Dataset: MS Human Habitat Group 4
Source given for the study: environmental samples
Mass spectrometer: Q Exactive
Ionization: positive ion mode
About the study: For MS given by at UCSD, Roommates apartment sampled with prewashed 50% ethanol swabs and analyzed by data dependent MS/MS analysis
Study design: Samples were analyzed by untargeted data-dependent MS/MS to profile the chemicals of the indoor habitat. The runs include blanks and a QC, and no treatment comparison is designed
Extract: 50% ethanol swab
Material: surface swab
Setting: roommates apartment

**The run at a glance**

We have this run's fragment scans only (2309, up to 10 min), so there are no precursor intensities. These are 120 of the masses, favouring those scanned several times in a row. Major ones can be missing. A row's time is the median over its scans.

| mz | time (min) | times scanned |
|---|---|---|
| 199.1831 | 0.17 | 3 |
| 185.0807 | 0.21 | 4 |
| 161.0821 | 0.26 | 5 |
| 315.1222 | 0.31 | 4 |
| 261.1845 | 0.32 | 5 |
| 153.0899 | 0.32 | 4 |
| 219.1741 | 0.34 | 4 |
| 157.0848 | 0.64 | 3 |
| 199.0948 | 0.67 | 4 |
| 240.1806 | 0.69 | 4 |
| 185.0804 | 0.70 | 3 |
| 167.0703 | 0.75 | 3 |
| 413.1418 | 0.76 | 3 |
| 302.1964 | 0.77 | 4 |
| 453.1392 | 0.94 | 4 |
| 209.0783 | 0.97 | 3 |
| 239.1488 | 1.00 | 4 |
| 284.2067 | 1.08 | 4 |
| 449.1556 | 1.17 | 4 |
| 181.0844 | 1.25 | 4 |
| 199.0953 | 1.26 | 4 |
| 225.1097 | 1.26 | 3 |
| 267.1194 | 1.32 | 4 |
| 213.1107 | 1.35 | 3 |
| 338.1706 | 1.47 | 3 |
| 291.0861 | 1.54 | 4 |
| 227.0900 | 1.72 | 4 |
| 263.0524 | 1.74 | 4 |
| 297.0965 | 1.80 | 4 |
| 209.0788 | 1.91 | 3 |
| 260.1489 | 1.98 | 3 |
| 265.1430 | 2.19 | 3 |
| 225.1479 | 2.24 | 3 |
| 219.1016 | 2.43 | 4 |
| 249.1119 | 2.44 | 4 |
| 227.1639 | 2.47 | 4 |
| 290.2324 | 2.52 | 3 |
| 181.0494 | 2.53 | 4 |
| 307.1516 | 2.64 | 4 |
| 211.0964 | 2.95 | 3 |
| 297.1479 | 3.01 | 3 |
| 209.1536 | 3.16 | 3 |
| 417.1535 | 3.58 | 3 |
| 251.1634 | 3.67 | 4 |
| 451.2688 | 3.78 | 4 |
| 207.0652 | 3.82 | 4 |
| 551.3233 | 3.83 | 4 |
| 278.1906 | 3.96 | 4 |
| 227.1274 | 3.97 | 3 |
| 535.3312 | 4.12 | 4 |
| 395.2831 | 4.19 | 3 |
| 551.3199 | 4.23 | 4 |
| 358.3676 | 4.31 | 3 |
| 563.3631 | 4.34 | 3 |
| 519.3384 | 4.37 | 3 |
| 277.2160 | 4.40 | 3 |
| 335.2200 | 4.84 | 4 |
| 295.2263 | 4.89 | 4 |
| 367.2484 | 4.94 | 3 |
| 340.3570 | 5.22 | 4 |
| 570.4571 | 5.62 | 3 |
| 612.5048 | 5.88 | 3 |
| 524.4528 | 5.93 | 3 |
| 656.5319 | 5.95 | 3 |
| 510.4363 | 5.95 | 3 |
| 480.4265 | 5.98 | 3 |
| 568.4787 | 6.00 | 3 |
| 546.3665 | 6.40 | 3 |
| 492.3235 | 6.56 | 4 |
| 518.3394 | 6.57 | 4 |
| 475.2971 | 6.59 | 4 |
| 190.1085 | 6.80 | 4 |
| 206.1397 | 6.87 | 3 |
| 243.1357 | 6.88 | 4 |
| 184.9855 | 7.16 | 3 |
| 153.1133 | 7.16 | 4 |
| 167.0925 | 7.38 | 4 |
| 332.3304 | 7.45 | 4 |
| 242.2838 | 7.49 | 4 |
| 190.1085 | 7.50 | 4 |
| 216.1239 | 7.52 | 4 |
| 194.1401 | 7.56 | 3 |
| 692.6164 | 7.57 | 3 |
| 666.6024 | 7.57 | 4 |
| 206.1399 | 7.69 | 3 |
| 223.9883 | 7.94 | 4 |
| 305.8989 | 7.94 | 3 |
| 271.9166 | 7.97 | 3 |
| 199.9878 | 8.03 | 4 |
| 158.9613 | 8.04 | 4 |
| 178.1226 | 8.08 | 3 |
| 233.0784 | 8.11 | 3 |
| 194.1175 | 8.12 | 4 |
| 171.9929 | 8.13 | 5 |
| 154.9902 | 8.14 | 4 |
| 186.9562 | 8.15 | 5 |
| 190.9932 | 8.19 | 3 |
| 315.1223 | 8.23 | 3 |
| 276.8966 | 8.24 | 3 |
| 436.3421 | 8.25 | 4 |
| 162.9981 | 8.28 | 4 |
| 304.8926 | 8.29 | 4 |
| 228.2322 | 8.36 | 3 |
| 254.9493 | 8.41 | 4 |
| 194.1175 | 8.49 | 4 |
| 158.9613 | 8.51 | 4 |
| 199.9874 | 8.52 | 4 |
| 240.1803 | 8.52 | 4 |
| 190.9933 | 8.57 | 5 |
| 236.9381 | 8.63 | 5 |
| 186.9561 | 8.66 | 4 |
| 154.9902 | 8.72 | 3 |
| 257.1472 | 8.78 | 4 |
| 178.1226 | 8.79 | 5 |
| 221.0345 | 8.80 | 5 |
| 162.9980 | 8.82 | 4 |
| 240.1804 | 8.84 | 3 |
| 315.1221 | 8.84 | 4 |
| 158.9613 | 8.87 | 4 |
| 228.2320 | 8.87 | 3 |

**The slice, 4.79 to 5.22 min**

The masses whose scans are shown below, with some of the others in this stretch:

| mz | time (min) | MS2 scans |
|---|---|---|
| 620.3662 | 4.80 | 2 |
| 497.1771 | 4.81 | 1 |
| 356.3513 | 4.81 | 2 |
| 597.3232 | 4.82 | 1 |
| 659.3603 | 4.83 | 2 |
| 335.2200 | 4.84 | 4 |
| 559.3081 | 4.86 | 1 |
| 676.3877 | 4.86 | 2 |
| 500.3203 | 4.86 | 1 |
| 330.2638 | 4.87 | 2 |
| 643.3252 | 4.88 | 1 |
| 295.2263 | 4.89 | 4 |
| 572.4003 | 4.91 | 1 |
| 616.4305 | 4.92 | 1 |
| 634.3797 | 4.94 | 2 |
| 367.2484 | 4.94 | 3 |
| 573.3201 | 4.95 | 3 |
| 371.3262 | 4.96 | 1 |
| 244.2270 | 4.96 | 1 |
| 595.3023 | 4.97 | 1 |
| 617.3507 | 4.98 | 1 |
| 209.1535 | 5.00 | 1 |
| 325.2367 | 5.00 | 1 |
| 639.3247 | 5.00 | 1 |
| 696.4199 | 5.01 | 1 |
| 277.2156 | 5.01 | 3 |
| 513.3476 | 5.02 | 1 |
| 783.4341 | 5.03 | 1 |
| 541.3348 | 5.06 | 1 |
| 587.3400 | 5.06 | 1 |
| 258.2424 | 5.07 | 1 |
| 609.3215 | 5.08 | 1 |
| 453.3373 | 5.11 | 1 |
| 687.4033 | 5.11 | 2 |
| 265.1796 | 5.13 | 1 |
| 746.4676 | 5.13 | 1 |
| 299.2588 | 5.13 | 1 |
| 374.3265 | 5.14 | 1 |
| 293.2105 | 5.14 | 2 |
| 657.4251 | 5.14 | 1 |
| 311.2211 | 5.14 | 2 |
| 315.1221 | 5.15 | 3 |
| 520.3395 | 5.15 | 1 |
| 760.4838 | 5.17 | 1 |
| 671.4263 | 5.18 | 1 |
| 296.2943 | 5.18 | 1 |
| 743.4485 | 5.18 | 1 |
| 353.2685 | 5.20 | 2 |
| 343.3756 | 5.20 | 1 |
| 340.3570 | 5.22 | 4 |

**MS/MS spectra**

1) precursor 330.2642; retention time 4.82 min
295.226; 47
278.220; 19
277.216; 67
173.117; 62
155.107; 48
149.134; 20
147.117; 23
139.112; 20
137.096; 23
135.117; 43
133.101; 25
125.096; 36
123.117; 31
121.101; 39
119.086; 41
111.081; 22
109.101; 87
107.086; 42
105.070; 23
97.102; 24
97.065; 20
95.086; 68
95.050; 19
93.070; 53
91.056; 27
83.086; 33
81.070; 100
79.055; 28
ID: The ion is C18H36NO4+.
Peak assignments:
79.055: C6H7+
81.070: C6H9+
83.086: C6H11+
93.070: C7H9+
95.050: C6H7O+
95.086: C7H11+
97.065: C6H9O+
97.102: C7H13+
105.070: C8H9+
107.086: C8H11+
109.101: C8H13+
111.081: C7H11O+
119.086: C9H11+
121.101: C9H13+
123.117: C9H15+
133.101: C10H13+
135.117: C10H15+
137.096: C9H13O+
139.112: C9H15O+
147.117: C11H15+
155.107: C9H15O2+
173.117: C9H17O3+
277.216: C18H29O2+ (loss of 2 H2O + NH3)
295.226: C18H31O3+ (loss of H2O + NH3)

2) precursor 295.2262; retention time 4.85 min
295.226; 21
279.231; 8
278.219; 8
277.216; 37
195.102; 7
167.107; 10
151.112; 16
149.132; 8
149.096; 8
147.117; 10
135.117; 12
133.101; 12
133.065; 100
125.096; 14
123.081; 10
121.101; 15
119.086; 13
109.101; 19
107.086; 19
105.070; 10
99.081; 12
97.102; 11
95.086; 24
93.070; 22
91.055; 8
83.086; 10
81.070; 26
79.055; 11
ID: The ion is C18H31O3+.
Peak assignments:
79.055: C6H7+
81.070: C6H9+
83.086: C6H11+
91.055: C7H7+
93.070: C7H9+
95.086: C7H11+
97.102: C7H13+
99.081: C6H11O+
105.070: C8H9+
107.086: C8H11+
109.101: C8H13+
119.086: C9H11+
121.101: C9H13+
133.065: C9H9O+
133.101: C10H13+
135.117: C10H15+
147.117: C11H15+
149.096: C10H13O+
149.132: C11H17+
151.112: C10H15O+
167.107: C10H15O2+
195.102: C11H15O3+
277.216: C18H29O2+ (loss of H2O)
295.226: precursor

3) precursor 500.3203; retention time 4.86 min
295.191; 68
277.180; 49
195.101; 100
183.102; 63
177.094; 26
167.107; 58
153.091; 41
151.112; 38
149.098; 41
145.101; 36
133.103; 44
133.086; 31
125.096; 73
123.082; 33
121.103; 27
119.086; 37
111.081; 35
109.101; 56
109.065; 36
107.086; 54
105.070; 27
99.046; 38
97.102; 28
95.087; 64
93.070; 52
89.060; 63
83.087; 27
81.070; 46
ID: Likely formula C26H42O8 ([M+NH4]+, ion C26H46NO8+). This scan alone may not settle the call.
Peak assignments:
81.070: C6H9+
89.060: C4H9O2+
93.070: C7H9+
97.102: C7H13+
105.070: C8H9+
107.086: C8H11+
109.065: C7H9O+
109.101: C8H13+
111.081: C7H11O+
119.086: C9H11+
133.086: C6H13O3+
145.101: C11H13+
151.112: C10H15O+
153.091: C9H13O2+
167.107: C10H15O2+
183.102: C10H15O3+
195.101: C11H15O3+
277.180: C17H25O3+
295.191: C17H27O4+

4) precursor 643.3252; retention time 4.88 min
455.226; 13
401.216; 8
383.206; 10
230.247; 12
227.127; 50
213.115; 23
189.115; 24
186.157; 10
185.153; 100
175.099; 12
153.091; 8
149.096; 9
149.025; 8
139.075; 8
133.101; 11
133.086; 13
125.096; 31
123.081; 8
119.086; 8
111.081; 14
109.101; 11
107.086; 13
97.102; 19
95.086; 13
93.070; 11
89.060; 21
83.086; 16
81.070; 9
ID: Fragments with one fitting formula: 149.096 C10H13O+, 133.101 C10H13+, 133.086 C6H13O3+, 119.086 C9H11+, 111.081 C7H11O+, 109.101 C8H13+, 107.086 C8H11+, 97.102 C7H13+, 95.086 C7H11+, 93.070 C7H9+, 89.060 C4H9O2+, 83.086 C6H11+, 81.070 C6H9+.

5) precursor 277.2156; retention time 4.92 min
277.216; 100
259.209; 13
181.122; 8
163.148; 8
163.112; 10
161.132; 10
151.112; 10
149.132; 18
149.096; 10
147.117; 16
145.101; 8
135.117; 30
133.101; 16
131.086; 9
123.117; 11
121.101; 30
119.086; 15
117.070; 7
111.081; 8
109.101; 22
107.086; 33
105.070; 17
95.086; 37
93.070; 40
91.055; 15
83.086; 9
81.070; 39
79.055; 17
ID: The ion is C18H29O2+.
Peak assignments:
79.055: C6H7+
81.070: C6H9+
83.086: C6H11+
91.055: C7H7+
93.070: C7H9+
95.086: C7H11+
105.070: C8H9+
107.086: C8H11+
109.101: C8H13+
111.081: C7H11O+
117.070: C9H9+
119.086: C9H11+
121.101: C9H13+
123.117: C9H15+
131.086: C10H11+
133.101: C10H13+
135.117: C10H15+
145.101: C11H13+
147.117: C11H15+
149.096: C10H13O+
149.132: C11H17+
151.112: C10H15O+
161.132: C12H17+
163.112: C11H15O+
163.148: C12H19+
181.122: C11H17O2+ (loss of C7H12)
277.216: precursor

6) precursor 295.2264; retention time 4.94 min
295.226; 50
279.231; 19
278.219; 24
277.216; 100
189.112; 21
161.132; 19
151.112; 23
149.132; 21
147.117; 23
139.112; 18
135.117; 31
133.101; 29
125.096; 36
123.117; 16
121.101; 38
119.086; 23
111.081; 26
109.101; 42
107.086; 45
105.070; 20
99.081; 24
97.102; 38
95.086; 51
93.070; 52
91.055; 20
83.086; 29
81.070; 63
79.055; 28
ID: The ion is C18H31O3+.
Peak assignments:
79.055: C6H7+
81.070: C6H9+
83.086: C6H11+
91.055: C7H7+
93.070: C7H9+
95.086: C7H11+
97.102: C7H13+
99.081: C6H11O+
105.070: C8H9+
107.086: C8H11+
109.101: C8H13+
111.081: C7H11O+
119.086: C9H11+
121.101: C9H13+
123.117: C9H15+
133.101: C10H13+
135.117: C10H15+
139.112: C9H15O+
147.117: C11H15+
149.132: C11H17+
151.112: C10H15O+
161.132: C12H17+
277.216: C18H29O2+ (loss of H2O)
295.226: precursor

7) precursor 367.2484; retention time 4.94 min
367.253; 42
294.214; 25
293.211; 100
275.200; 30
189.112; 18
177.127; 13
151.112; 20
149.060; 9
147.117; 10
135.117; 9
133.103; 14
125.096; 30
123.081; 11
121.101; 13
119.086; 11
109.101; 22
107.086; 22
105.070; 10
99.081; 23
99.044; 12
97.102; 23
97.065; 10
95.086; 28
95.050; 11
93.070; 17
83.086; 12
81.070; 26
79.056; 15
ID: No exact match. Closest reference: FA 18:2;O3 ([M+H-H2O]+ 311.2217), shifted by +56.0262 (+C3H4O). Ion formula C21H35O5+. Treat the relationship as a lead only.
Peak assignments:
81.070: C6H9+
83.086: C6H11+
93.070: C7H9+
95.050: C6H7O+
95.086: C7H11+
97.065: C6H9O+
97.102: C7H13+
105.070: C8H9+
107.086: C8H11+
109.101: C8H13+
119.086: C9H11+
121.101: C9H13+
135.117: C10H15+
147.117: C11H15+
151.112: C10H15O+
177.127: C12H17O+
275.200: C18H27O2+ (loss of C3H8O3)
293.211: C18H29O3+ (loss of C3H6O2)

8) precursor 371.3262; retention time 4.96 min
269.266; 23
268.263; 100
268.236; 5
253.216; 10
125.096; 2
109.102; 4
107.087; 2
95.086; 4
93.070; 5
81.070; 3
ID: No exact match. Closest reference: Lauramidopropyl betaine, CCCCCCCCCCCC(=O)NCCC[N+](C)(C)CC(=O)[O-] ([M+H]+ 343.2955), shifted by +28.0313 (+C2H4). Formula C21H42N2O3, [M+H]+. The formula is firmer than the structure.
Peak assignments:
81.070: C6H9+
95.086: C7H11+
109.102: C8H13+
268.263: C17H34NO+

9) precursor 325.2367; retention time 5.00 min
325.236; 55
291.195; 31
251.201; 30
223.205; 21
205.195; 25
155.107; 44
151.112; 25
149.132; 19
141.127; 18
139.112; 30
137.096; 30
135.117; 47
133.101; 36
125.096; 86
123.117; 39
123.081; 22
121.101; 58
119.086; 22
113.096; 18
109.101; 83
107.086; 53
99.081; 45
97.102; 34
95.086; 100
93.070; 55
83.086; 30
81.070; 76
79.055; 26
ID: The ion is C19H33O4+.
Peak assignments:
79.055: C6H7+
81.070: C6H9+
83.086: C6H11+
93.070: C7H9+
95.086: C7H11+
97.102: C7H13+
99.081: C6H11O+
107.086: C8H11+
109.101: C8H13+
113.096: C7H13O+
119.086: C9H11+
121.101: C9H13+
123.117: C9H15+
133.101: C10H13+
135.117: C10H15+
137.096: C9H13O+
139.112: C9H15O+
141.127: C9H17O+
149.132: C11H17+
151.112: C10H15O+
155.107: C9H15O2+
205.195: C15H25+
223.205: C15H27O+
251.201: C16H27O2+ (loss of C3H6O2)
291.195: C18H27O3+
325.236: precursor

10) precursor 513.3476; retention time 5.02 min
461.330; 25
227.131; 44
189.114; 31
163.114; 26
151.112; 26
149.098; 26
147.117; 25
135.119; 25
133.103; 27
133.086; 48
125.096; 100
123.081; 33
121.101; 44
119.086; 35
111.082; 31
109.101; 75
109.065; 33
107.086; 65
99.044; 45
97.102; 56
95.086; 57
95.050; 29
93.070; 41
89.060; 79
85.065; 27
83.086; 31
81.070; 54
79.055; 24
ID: Fragments with one fitting formula: 151.112 C10H15O+, 147.117 C11H15+, 133.086 C6H13O3+, 121.101 C9H13+, 119.086 C9H11+, 109.101 C8H13+, 109.065 C7H9O+, 107.086 C8H11+, 99.044 C5H7O2+, 97.102 C7H13+, 95.086 C7H11+, 95.050 C6H7O+, 93.070 C7H9+, 89.060 C4H9O2+, 85.065 C5H9O+, 83.086 C6H11+, 81.070 C6H9+, 79.055 C6H7+.

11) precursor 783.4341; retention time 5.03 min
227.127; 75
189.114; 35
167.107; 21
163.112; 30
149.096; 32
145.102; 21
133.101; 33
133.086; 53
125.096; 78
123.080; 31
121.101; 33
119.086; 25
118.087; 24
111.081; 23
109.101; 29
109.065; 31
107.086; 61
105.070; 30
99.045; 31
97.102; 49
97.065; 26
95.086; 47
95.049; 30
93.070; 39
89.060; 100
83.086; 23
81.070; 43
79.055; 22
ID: Fragments with one fitting formula: 163.112 C11H15O+, 149.096 C10H13O+, 145.102 C11H13+, 133.101 C10H13+, 133.086 C6H13O3+, 121.101 C9H13+, 119.086 C9H11+, 118.087 C5H12NO2+, 111.081 C7H11O+, 109.101 C8H13+, 109.065 C7H9O+, 107.086 C8H11+, 105.070 C8H9+, 99.045 C5H7O2+, 97.102 C7H13+, 97.065 C6H9O+, 95.086 C7H11+, 95.049 C6H7O+, 93.070 C7H9+, 89.060 C4H9O2+, 83.086 C6H11+, 81.070 C6H9+, 79.055 C6H7+.

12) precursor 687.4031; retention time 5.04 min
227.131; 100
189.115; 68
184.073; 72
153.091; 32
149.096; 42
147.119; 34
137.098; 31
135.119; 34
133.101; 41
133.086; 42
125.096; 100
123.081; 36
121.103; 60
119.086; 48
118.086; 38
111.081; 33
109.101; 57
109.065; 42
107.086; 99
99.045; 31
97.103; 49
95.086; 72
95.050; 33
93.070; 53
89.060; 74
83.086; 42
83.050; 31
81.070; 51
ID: Fragments with one fitting formula: 149.096 C10H13O+, 133.101 C10H13+, 133.086 C6H13O3+, 119.086 C9H11+, 118.086 C5H12NO2+, 111.081 C7H11O+, 109.101 C8H13+, 109.065 C7H9O+, 107.086 C8H11+, 95.086 C7H11+, 95.050 C6H7O+, 93.070 C7H9+, 89.060 C4H9O2+, 83.086 C6H11+, 83.050 C5H7O+, 81.070 C6H9+.

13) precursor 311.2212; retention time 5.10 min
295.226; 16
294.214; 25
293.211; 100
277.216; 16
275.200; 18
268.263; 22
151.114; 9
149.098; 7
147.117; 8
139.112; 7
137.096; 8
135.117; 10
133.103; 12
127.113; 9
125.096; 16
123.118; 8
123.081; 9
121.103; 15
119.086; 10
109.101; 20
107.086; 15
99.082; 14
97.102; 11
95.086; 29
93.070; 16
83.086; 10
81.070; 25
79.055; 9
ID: The ion is C18H31O4+.
Peak assignments:
79.055: C6H7+
81.070: C6H9+
83.086: C6H11+
93.070: C7H9+
95.086: C7H11+
97.102: C7H13+
107.086: C8H11+
109.101: C8H13+
119.086: C9H11+
135.117: C10H15+
137.096: C9H13O+
139.112: C9H15O+
147.117: C11H15+
275.200: C18H27O2+ (loss of 2 H2O)
293.211: C18H29O3+ (loss of H2O)

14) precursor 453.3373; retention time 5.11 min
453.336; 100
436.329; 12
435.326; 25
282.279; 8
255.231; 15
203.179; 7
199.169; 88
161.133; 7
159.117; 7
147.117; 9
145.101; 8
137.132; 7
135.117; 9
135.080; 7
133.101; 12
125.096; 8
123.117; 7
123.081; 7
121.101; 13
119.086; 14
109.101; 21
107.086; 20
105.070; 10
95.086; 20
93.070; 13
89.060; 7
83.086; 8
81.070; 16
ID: The ion is C30H45O3+.
Peak assignments:
81.070: C6H9+
83.086: C6H11+
93.070: C7H9+
95.086: C7H11+
105.070: C8H9+
107.086: C8H11+
109.101: C8H13+
119.086: C9H11+
121.101: C9H13+
123.117: C9H15+
133.101: C10H13+
135.080: C9H11O+
135.117: C10H15+
137.132: C10H17+
145.101: C11H13+
147.117: C11H15+
159.117: C12H15+
161.133: C12H17+
199.169: C12H23O2+
203.179: C15H23+
255.231: C16H31O2+
435.326: C30H43O2+ (loss of H2O)
453.336: precursor

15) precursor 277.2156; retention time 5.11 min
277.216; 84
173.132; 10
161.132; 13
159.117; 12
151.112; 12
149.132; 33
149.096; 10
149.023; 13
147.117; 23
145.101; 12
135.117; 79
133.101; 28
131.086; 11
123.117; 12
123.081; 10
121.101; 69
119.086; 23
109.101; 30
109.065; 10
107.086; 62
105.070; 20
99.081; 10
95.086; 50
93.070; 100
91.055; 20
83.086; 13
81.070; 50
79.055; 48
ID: The ion is C18H29O2+.
Peak assignments:
79.055: C6H7+
81.070: C6H9+
83.086: C6H11+
91.055: C7H7+
93.070: C7H9+
95.086: C7H11+
99.081: C6H11O+
105.070: C8H9+
107.086: C8H11+
109.065: C7H9O+
109.101: C8H13+
119.086: C9H11+
121.101: C9H13+
123.117: C9H15+
131.086: C10H11+
133.101: C10H13+
135.117: C10H15+
145.101: C11H13+
147.117: C11H15+
149.096: C10H13O+
149.132: C11H17+
151.112: C10H15O+
159.117: C12H15+
161.132: C12H17+
173.132: C13H17+
277.216: precursor

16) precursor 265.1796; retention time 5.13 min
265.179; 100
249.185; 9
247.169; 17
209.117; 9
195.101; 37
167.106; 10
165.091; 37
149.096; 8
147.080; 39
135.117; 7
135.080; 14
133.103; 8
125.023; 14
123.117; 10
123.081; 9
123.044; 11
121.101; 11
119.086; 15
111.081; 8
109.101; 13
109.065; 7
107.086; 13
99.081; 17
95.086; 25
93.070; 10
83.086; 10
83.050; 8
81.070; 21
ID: The ion is C16H25O3+.
Peak assignments:
81.070: C6H9+
83.050: C5H7O+
83.086: C6H11+
93.070: C7H9+
95.086: C7H11+
99.081: C6H11O+
107.086: C8H11+
109.065: C7H9O+
109.101: C8H13+
111.081: C7H11O+
119.086: C9H11+
121.101: C9H13+
123.044: C7H7O2+
123.117: C9H15+
125.023: C6H5O3+
135.080: C9H11O+
135.117: C10H15+
147.080: C10H11O+
149.096: C10H13O+
165.091: C10H13O2+
167.106: C10H15O2+ (loss of C6H10O)
195.101: C11H15O3+ (loss of C5H10)
209.117: C12H17O3+ (loss of C4H8)
247.169: C16H23O2+ (loss of H2O)
265.179: precursor

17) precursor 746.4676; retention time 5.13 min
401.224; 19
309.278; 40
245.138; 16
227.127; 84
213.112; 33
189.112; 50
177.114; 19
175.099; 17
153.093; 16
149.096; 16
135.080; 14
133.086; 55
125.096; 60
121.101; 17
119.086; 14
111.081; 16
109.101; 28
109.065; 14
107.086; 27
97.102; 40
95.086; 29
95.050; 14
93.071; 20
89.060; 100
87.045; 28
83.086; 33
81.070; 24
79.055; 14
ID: Ranked ion formulas (unconfirmed): C38H68NO13+ 0.55. If C38H68NO13+: peaks explained: 309.278 C20H37O2+, 245.138 C12H21O5+, 227.127 C12H19O4+, 213.112 C11H17O4+, 189.112 C9H17O4+, 149.096 C10H13O+, 135.080 C9H11O+, 133.086 C6H13O3+, 121.101 C9H13+, 119.086 C9H11+, 111.081 C7H11O+, 109.101 C8H13+, 109.065 C7H9O+, 107.086 C8H11+, 97.102 C7H13+, 95.086 C7H11+, 95.050 C6H7O+, 89.060 C4H9O2+, 87.045 C4H7O2+, 83.086 C6H11+, 81.070 C6H9+, 79.055 C6H7+.

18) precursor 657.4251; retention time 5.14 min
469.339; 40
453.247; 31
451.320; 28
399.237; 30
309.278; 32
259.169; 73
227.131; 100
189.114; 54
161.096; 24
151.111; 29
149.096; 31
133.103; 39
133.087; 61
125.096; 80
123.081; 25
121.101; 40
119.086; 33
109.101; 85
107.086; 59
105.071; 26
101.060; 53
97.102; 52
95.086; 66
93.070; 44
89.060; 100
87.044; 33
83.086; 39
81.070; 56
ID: Fragments with one fitting formula: 149.096 C10H13O+, 121.101 C9H13+, 119.086 C9H11+, 109.101 C8H13+, 107.086 C8H11+, 101.060 C5H9O2+, 97.102 C7H13+, 95.086 C7H11+, 93.070 C7H9+, 89.060 C4H9O2+, 87.044 C4H7O2+, 83.086 C6H11+, 81.070 C6H9+.

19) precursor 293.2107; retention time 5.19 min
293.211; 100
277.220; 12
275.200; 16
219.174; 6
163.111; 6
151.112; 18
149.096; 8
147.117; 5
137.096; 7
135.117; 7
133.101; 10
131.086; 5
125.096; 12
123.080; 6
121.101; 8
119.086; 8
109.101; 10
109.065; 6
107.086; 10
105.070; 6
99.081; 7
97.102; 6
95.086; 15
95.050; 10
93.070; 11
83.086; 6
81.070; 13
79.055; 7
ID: The ion is C18H29O3+. Likely class: Fatty Acyls.
Peak assignments:
79.055: C6H7+
81.070: C6H9+
83.086: C6H11+
93.070: C7H9+
95.050: C6H7O+
95.086: C7H11+
97.102: C7H13+
99.081: C6H11O+
105.070: C8H9+
107.086: C8H11+
109.065: C7H9O+
109.101: C8H13+
119.086: C9H11+
121.101: C9H13+
131.086: C10H11+
133.101: C10H13+
135.117: C10H15+
137.096: C9H13O+
147.117: C11H15+
149.096: C10H13O+
151.112: C10H15O+
163.111: C11H15O+
219.174: C15H23O+ (loss of C3H6O2)
275.200: C18H27O2+ (loss of H2O)
293.211: precursor

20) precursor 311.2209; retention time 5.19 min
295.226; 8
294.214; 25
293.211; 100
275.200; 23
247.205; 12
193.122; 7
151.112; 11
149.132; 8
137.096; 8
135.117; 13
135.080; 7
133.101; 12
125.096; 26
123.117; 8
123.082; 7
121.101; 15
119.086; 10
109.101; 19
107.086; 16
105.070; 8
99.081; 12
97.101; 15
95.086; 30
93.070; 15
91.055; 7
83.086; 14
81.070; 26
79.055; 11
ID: The ion is C18H31O4+.
Peak assignments:
79.055: C6H7+
81.070: C6H9+
83.086: C6H11+
91.055: C7H7+
93.070: C7H9+
95.086: C7H11+
97.101: C7H13+
99.081: C6H11O+
105.070: C8H9+
107.086: C8H11+
109.101: C8H13+
119.086: C9H11+
121.101: C9H13+
123.117: C9H15+
133.101: C10H13+
135.080: C9H11O+
135.117: C10H15+
137.096: C9H13O+
149.132: C11H17+
151.112: C10H15O+
193.122: C12H17O2+
247.205: C17H27O+ (loss of CH2O2 + H2O)
275.200: C18H27O2+ (loss of 2 H2O)
293.211: C18H29O3+ (loss of H2O)

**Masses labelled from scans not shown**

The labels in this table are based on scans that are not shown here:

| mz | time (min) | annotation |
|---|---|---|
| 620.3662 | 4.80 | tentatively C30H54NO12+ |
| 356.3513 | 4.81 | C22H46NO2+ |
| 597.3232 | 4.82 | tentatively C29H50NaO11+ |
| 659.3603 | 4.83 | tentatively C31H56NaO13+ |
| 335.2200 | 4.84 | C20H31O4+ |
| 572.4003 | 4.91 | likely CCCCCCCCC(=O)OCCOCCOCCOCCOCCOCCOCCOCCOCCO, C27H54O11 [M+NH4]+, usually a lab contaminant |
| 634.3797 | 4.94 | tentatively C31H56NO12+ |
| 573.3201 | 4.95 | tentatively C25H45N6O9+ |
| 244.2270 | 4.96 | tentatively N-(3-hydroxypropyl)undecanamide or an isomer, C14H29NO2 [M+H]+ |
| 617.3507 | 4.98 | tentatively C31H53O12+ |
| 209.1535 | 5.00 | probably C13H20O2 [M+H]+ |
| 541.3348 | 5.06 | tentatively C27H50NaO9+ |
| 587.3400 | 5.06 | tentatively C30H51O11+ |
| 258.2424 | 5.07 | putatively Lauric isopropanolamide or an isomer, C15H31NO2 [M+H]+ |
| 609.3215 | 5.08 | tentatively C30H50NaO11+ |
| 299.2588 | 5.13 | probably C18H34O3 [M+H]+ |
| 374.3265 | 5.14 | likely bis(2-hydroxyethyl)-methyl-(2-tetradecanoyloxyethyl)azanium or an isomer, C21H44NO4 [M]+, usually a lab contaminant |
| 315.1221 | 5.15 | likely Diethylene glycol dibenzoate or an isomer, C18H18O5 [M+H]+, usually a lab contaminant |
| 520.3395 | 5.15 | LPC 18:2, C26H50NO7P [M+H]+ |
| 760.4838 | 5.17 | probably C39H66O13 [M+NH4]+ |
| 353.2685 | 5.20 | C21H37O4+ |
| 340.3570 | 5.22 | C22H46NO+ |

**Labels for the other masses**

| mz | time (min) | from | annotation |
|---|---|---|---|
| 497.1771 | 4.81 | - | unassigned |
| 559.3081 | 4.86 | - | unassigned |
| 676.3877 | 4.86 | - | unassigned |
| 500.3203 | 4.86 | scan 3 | probably C26H42O8 [M+NH4]+ |
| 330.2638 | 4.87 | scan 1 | C18H36NO4+ |
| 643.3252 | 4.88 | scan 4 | unassigned |
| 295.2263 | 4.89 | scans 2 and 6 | C18H31O3+ |
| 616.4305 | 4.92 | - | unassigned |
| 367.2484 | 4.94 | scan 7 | C21H35O5+ |
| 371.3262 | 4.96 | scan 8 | probably C21H42N2O3 [M+H]+ |
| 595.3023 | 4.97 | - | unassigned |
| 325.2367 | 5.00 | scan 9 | C19H33O4+ |
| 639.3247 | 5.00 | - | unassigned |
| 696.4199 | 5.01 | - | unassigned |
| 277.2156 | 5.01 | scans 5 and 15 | C18H29O2+ |
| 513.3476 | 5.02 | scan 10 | unassigned |
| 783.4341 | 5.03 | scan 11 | unassigned |
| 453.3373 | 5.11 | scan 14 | C30H45O3+ |
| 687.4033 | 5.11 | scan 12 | unassigned |
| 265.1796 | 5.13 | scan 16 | C16H25O3+ |
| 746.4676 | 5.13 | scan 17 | unassigned |
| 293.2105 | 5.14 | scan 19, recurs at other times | C18H29O3+ (perhaps background, or a peak's tail) |
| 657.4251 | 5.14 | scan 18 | unassigned |
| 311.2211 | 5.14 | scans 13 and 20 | C18H31O4+ |
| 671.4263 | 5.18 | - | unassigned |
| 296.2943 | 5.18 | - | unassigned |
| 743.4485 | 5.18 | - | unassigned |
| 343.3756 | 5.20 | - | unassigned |